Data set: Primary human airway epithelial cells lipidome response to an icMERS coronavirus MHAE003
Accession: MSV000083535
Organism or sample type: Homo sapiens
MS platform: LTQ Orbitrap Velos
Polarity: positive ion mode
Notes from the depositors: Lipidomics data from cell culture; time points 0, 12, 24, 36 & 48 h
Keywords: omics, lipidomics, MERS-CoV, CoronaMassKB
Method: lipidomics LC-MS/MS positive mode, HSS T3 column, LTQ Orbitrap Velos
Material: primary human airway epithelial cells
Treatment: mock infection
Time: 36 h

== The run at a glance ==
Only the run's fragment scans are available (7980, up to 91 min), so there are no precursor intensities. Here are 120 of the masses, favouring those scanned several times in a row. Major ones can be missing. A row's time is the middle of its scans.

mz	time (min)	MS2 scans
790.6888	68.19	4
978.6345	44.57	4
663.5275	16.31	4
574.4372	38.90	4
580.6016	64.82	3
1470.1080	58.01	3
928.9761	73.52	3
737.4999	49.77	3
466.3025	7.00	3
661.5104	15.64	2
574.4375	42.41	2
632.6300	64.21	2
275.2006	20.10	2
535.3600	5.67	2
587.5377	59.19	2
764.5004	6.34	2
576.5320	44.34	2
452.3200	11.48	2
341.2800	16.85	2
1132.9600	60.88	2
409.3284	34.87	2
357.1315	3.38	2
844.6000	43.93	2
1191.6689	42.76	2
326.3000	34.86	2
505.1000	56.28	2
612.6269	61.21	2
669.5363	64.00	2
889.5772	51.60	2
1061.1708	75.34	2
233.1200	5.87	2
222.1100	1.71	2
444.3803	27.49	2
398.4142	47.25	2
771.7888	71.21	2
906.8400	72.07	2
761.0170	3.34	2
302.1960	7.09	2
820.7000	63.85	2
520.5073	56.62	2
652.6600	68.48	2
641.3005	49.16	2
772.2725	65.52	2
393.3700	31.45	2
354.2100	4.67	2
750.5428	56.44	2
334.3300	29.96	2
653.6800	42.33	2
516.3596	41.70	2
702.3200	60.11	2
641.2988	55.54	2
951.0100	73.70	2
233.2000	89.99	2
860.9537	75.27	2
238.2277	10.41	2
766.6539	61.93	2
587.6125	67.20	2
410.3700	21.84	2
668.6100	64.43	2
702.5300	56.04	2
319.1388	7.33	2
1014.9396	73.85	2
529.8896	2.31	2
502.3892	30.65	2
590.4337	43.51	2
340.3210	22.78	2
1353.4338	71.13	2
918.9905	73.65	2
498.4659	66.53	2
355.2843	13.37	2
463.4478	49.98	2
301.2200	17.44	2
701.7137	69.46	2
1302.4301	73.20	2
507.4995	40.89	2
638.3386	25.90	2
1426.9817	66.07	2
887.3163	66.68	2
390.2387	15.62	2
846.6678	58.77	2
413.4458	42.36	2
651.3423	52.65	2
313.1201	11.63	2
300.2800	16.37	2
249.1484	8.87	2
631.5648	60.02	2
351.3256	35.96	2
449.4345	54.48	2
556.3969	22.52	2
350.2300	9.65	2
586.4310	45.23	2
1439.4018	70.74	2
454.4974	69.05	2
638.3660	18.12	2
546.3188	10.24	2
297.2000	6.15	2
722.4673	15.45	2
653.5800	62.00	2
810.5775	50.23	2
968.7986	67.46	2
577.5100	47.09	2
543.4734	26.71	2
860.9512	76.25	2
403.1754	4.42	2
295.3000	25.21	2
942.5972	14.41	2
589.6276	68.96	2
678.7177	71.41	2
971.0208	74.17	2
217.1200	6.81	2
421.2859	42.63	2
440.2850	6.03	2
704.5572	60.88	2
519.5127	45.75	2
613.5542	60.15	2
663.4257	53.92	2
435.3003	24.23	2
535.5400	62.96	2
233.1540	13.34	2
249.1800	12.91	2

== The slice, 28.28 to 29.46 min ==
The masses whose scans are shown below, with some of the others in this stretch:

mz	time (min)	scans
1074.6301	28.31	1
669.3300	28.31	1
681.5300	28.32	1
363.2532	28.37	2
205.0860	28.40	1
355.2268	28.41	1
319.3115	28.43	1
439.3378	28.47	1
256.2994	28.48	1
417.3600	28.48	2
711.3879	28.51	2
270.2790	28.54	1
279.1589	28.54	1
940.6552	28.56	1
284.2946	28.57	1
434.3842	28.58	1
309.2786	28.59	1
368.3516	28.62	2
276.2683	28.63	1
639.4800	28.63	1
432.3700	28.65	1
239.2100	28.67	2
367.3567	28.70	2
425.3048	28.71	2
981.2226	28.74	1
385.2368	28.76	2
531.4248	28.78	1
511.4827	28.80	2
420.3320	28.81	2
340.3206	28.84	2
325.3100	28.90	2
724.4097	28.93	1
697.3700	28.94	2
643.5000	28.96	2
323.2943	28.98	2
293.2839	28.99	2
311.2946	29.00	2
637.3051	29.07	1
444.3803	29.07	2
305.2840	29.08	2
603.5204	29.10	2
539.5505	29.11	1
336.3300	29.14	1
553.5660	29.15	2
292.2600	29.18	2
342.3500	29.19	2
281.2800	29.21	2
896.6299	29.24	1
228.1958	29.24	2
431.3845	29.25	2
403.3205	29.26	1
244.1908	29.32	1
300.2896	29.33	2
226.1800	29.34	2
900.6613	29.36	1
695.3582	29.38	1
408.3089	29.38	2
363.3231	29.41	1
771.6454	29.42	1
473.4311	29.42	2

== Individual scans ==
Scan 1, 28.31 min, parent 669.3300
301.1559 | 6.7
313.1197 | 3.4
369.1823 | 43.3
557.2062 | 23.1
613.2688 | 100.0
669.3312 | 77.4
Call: Formula C36H41FN8O4 ([M+H]+), rings plus double bonds: 20. No structure assigned.
Assigned peaks: m/z 669.3312 C36H42FN8O4+ precursor; m/z 613.2688 C32H34FN8O4+ (C4H8 lost); m/z 557.2062 C28H26FN8O4+

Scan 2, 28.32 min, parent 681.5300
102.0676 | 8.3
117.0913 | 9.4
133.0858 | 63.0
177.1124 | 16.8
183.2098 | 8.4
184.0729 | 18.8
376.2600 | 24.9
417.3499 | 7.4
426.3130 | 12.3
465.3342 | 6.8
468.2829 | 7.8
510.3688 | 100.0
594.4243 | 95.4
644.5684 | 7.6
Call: Small ions: 117.0913 C6H13O2+. Formula candidates: C37H75N2NaO5P+ 0.17.

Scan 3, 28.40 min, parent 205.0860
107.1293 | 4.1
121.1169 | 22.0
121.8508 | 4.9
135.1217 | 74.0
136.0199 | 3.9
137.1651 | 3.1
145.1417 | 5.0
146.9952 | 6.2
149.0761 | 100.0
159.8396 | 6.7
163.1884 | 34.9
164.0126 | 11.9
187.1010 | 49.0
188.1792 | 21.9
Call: Best ion formula, uncertain: C12H13O3+. A better scan would help confirm this. Some main peaks are unassigned, so the spectrum may be mixed.

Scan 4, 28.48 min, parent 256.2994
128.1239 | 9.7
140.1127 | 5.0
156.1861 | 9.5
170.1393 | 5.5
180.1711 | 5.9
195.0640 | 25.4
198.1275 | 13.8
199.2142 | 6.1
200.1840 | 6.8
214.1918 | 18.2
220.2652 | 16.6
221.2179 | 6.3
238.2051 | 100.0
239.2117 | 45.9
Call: Best ion formula, uncertain: C17H38N+. Some main peaks are unassigned, so the spectrum may be mixed.

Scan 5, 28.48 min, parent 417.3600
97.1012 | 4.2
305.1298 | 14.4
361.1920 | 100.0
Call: Best ion formula, uncertain: C24H49O5+. Some main peaks are unassigned, so the spectrum may be mixed.

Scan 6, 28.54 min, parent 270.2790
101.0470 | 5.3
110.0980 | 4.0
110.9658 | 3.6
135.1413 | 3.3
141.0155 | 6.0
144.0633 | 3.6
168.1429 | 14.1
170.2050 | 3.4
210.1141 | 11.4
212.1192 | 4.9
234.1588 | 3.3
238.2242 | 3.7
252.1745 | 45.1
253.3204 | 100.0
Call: Best ion formula, uncertain: C17H36NO+. Some main peaks are unassigned, so the spectrum may be mixed.

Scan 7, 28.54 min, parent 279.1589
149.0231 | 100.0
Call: [M+H]+ of C16H22O4; a weak lead is Dibutyl phthalate, CCCCOC(=O)c1ccccc1C(=O)OCCCC or something close to it. Likely class: Benzene and substituted derivatives.
Assigned peaks: m/z 149.0231 C8H5O3+

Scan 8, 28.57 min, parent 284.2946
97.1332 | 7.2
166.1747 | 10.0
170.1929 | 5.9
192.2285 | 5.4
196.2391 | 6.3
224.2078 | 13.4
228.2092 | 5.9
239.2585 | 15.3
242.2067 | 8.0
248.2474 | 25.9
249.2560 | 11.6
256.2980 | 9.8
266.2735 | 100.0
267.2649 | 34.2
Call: Best ion formula, uncertain: C18H38NO+.

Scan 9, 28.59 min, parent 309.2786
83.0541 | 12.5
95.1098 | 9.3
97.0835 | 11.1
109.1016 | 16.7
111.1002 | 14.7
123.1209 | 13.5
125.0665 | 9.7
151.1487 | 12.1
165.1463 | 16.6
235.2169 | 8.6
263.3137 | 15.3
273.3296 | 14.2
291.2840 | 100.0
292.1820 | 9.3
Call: Best ion formula, uncertain: C20H37O2+. Some main peaks are unassigned, so the spectrum may be mixed.

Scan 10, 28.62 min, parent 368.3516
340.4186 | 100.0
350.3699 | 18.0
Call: Best ion formula, uncertain: C23H46NO2+. A better scan would help confirm this. Some main peaks are unassigned, so the spectrum may be mixed.

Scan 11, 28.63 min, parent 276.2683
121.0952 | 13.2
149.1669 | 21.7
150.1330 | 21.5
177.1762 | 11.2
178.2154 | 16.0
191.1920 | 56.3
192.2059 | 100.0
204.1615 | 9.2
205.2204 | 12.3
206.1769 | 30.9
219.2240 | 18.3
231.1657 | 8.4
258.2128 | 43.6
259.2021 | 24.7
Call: Best ion formula, uncertain: C19H34N+. Some main peaks are unassigned, so the spectrum may be mixed.

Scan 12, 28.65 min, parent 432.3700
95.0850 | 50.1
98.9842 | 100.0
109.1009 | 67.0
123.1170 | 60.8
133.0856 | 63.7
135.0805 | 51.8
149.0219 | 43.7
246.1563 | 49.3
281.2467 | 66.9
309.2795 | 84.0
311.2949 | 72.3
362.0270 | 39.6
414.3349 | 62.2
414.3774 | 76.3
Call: Best ion formula, uncertain: C24H50NO5+. A better scan would help confirm this.
Assigned peaks: m/z 311.2949 C20H39O2+; m/z 135.0805 C9H11O+; m/z 123.1170 C9H15+; m/z 109.1009 C8H13+; m/z 95.0850 C7H11+

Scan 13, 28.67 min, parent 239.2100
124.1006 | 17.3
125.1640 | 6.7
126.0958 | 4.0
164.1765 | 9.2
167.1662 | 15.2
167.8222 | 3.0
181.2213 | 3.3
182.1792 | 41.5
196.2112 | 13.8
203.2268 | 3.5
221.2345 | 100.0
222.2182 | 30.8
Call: Composition C14H27N2O+; not identified further. A better scan would help confirm this. Some main peaks are unassigned, so the spectrum may be mixed.

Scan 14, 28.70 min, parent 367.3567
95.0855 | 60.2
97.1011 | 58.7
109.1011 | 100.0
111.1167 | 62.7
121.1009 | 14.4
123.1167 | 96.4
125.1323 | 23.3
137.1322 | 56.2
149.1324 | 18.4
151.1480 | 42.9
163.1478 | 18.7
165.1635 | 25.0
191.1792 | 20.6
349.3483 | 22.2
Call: Ion C24H47O2+, likely [M+H]+ of C24H46O2; structure open.
Assigned peaks: m/z 349.3483 C24H45O+ (H2O lost); m/z 191.1792 C14H23+; m/z 165.1635 C12H21+; m/z 163.1478 C12H19+; m/z 151.1480 C11H19+; m/z 149.1324 C11H17+; m/z 137.1322 C10H17+; m/z 125.1323 C9H17+; m/z 123.1167 C9H15+; m/z 121.1009 C9H13+; m/z 111.1167 C8H15+; m/z 109.1011 C8H13+; m/z 97.1011 C7H13+; m/z 95.0855 C7H11+

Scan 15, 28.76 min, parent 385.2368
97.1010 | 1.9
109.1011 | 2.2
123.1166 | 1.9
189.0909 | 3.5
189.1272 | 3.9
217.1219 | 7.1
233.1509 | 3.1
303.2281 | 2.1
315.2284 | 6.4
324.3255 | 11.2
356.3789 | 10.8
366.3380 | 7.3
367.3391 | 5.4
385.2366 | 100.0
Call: Small ions: 123.1166 C9H15+, 109.1011 C8H13+, 97.1010 C7H13+.

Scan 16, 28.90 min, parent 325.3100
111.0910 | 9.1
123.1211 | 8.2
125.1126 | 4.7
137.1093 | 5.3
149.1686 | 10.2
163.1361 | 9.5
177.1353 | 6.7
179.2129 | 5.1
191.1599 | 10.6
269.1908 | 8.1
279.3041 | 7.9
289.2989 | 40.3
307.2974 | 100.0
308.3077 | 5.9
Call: Composition C21H41O2+; not identified further. A better scan would help confirm this.

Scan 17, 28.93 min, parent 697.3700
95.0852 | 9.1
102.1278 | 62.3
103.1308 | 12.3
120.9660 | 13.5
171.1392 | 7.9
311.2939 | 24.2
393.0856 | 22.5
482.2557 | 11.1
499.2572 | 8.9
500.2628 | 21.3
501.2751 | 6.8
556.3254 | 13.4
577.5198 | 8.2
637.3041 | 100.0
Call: Small ions: 102.1278 C6H16N+, 95.0852 C7H11+.

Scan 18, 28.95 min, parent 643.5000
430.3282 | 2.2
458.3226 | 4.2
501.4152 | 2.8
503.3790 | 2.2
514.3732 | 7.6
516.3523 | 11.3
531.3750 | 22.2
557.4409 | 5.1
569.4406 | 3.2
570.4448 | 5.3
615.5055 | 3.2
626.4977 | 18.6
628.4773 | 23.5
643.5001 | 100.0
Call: Likely inorganic or metal-containing ion. A better scan would help confirm this.

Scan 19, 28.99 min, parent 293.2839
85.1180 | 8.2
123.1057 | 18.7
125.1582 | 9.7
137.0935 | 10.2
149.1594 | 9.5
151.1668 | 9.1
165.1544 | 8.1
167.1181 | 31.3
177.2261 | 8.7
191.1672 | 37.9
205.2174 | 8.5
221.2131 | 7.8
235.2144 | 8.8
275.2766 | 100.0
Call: Composition C20H37O+; not identified further. A better scan would help confirm this.

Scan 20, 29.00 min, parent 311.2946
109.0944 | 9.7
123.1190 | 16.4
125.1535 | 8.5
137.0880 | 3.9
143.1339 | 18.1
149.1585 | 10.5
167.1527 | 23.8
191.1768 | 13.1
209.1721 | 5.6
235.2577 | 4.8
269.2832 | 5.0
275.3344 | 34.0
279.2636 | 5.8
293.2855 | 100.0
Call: Best ion formula, uncertain: C20H39O2+. Some main peaks are unassigned, so the spectrum may be mixed.

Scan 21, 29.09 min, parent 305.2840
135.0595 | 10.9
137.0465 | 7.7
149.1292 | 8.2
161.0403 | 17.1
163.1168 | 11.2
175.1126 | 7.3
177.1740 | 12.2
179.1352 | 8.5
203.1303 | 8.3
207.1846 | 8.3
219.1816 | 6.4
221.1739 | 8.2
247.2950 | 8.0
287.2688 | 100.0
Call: Composition C21H37O+; not identified further. A better scan would help confirm this. Some main peaks are unassigned, so the spectrum may be mixed.

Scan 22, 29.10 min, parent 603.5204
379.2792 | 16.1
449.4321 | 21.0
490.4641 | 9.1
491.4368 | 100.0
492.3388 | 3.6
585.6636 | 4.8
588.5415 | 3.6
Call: Likely inorganic or metal-containing ion. A better scan would help confirm this.

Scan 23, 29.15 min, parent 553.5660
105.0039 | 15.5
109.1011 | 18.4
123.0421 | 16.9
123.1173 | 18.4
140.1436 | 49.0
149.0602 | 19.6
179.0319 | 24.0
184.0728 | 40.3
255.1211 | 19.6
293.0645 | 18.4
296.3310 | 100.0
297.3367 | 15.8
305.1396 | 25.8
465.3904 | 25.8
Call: Small ions: 140.1436 C9H18N+, 123.1173 C9H15+, 109.1011 C8H13+.

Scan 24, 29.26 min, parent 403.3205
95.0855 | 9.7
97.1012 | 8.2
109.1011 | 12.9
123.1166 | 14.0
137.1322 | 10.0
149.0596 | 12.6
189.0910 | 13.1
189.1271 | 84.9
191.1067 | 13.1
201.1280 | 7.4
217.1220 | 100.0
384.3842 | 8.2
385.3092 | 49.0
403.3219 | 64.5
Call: Best ion formula, uncertain: C26H43O3+.
Assigned peaks: m/z 403.3219 C26H43O3+ precursor; m/z 385.3092 C26H41O2+ (H2O lost); m/z 217.1220 C14H17O2+; m/z 201.1280 C14H17O+; m/z 191.1067 C12H15O2+; m/z 189.1271 C13H17O+; m/z 189.0910 C12H13O2+; m/z 149.0596 C9H9O2+; m/z 137.1322 C10H17+; m/z 123.1166 C9H15+; m/z 109.1011 C8H13+; m/z 97.1012 C7H13+; m/z 95.0855 C7H11+

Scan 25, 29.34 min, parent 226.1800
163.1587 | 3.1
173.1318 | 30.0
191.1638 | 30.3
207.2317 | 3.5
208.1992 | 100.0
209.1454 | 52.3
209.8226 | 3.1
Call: Composition C13H24NO2+; not identified further. A better scan would help confirm this. Some main peaks are unassigned, so the spectrum may be mixed.

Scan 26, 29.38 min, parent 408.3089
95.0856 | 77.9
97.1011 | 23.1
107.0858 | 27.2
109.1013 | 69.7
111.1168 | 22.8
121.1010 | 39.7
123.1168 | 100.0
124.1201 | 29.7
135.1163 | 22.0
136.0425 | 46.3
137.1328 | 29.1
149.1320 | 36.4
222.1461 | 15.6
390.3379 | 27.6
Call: Best ion formula, uncertain: C24H42NO4+. A better scan would help confirm this.
Assigned peaks: m/z 149.1320 C11H17+; m/z 137.1328 C10H17+; m/z 135.1163 C10H15+; m/z 123.1168 C9H15+; m/z 121.1010 C9H13+; m/z 111.1168 C8H15+; m/z 109.1013 C8H13+; m/z 107.0858 C8H11+; m/z 97.1011 C7H13+; m/z 95.0856 C7H11+
Candidates for C24H38O4 [M+NH4]+, with the chance of each: Dioctyl Phthalate, CCCCCCCCOC(=O)c1ccccc1C(=O)OCCCCCCCC 0.11; other 0.89

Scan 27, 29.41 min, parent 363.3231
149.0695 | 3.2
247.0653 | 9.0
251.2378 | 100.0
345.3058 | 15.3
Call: Composition C22H44NaO2+; not identified further. This ion alone may not settle the call.
Assigned peaks: m/z 251.2378 C17H31O+

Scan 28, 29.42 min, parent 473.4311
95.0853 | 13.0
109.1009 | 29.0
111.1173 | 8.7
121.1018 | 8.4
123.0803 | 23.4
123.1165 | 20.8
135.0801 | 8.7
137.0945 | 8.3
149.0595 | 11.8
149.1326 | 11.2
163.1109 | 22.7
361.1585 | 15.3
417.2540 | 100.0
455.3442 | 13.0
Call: Small ions: 149.1326 C11H17+, 123.1165 C9H15+, 121.1018 C9H13+, 111.1173 C8H15+, 109.1009 C8H13+, 95.0853 C7H11+.

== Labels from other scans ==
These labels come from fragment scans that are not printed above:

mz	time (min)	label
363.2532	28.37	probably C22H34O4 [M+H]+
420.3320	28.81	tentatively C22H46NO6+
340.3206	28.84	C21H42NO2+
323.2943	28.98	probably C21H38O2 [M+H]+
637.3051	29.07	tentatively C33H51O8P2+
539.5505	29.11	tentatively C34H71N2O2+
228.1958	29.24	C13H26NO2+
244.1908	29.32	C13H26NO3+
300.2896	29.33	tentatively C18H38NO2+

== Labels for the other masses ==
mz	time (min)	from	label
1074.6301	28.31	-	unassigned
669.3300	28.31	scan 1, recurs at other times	probably C36H41FN8O4 [M+H]+ (perhaps background, or a peak's tail)
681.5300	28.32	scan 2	unassigned
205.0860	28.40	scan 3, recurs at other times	tentatively C12H13O3+ (the spectrum may be mixed) (perhaps background, or a peak's tail)
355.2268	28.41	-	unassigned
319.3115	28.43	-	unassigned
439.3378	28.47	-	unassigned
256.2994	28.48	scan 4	tentatively C17H38N+ (the spectrum may be mixed)
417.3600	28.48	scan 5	tentatively C24H49O5+ (the spectrum may be mixed)
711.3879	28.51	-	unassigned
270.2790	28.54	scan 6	tentatively C17H36NO+ (the spectrum may be mixed)
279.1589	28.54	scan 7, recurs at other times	tentatively Dibutyl phthalate or an isomer, C16H22O4 [M+H]+, usually a lab contaminant (perhaps background, or a peak's tail)
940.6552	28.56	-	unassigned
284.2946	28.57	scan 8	tentatively C18H38NO+
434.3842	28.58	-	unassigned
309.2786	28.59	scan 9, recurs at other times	tentatively C20H37O2+ (the spectrum may be mixed) (perhaps background, or a peak's tail)
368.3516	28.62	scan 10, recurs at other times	tentatively C23H46NO2+ (the spectrum may be mixed) (perhaps background, or a peak's tail)
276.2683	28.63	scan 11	tentatively C19H34N+ (the spectrum may be mixed)
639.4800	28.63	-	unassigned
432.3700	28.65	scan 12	tentatively C24H50NO5+
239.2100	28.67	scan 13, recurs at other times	probably C14H27N2O+ (the spectrum may be mixed) (perhaps background, or a peak's tail)
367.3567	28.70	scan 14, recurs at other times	probably C24H46O2 [M+H]+ (perhaps background, or a peak's tail)
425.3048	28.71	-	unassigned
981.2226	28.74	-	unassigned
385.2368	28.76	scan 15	unassigned
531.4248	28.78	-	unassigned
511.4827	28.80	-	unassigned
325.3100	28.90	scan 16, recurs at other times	probably C21H41O2+ (perhaps background, or a peak's tail)
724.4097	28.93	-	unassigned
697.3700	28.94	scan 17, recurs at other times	unassigned (perhaps background, or a peak's tail)
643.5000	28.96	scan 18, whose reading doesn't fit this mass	unassigned
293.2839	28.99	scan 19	probably C20H37O+
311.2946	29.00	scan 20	tentatively C20H39O2+ (the spectrum may be mixed)
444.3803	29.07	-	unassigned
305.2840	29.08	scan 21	probably C21H37O+ (the spectrum may be mixed)
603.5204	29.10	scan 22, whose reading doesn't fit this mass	unassigned
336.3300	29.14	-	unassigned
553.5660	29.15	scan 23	unassigned
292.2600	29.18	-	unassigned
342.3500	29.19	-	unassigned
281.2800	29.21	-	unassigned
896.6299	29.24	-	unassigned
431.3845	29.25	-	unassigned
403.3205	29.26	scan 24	tentatively C26H43O3+
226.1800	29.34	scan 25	probably C13H24NO2+ (the spectrum may be mixed)
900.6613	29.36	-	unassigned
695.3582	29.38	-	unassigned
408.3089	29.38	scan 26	tentatively C24H42NO4+
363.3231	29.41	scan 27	probably C22H44NaO2+
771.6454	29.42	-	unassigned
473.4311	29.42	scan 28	unassigned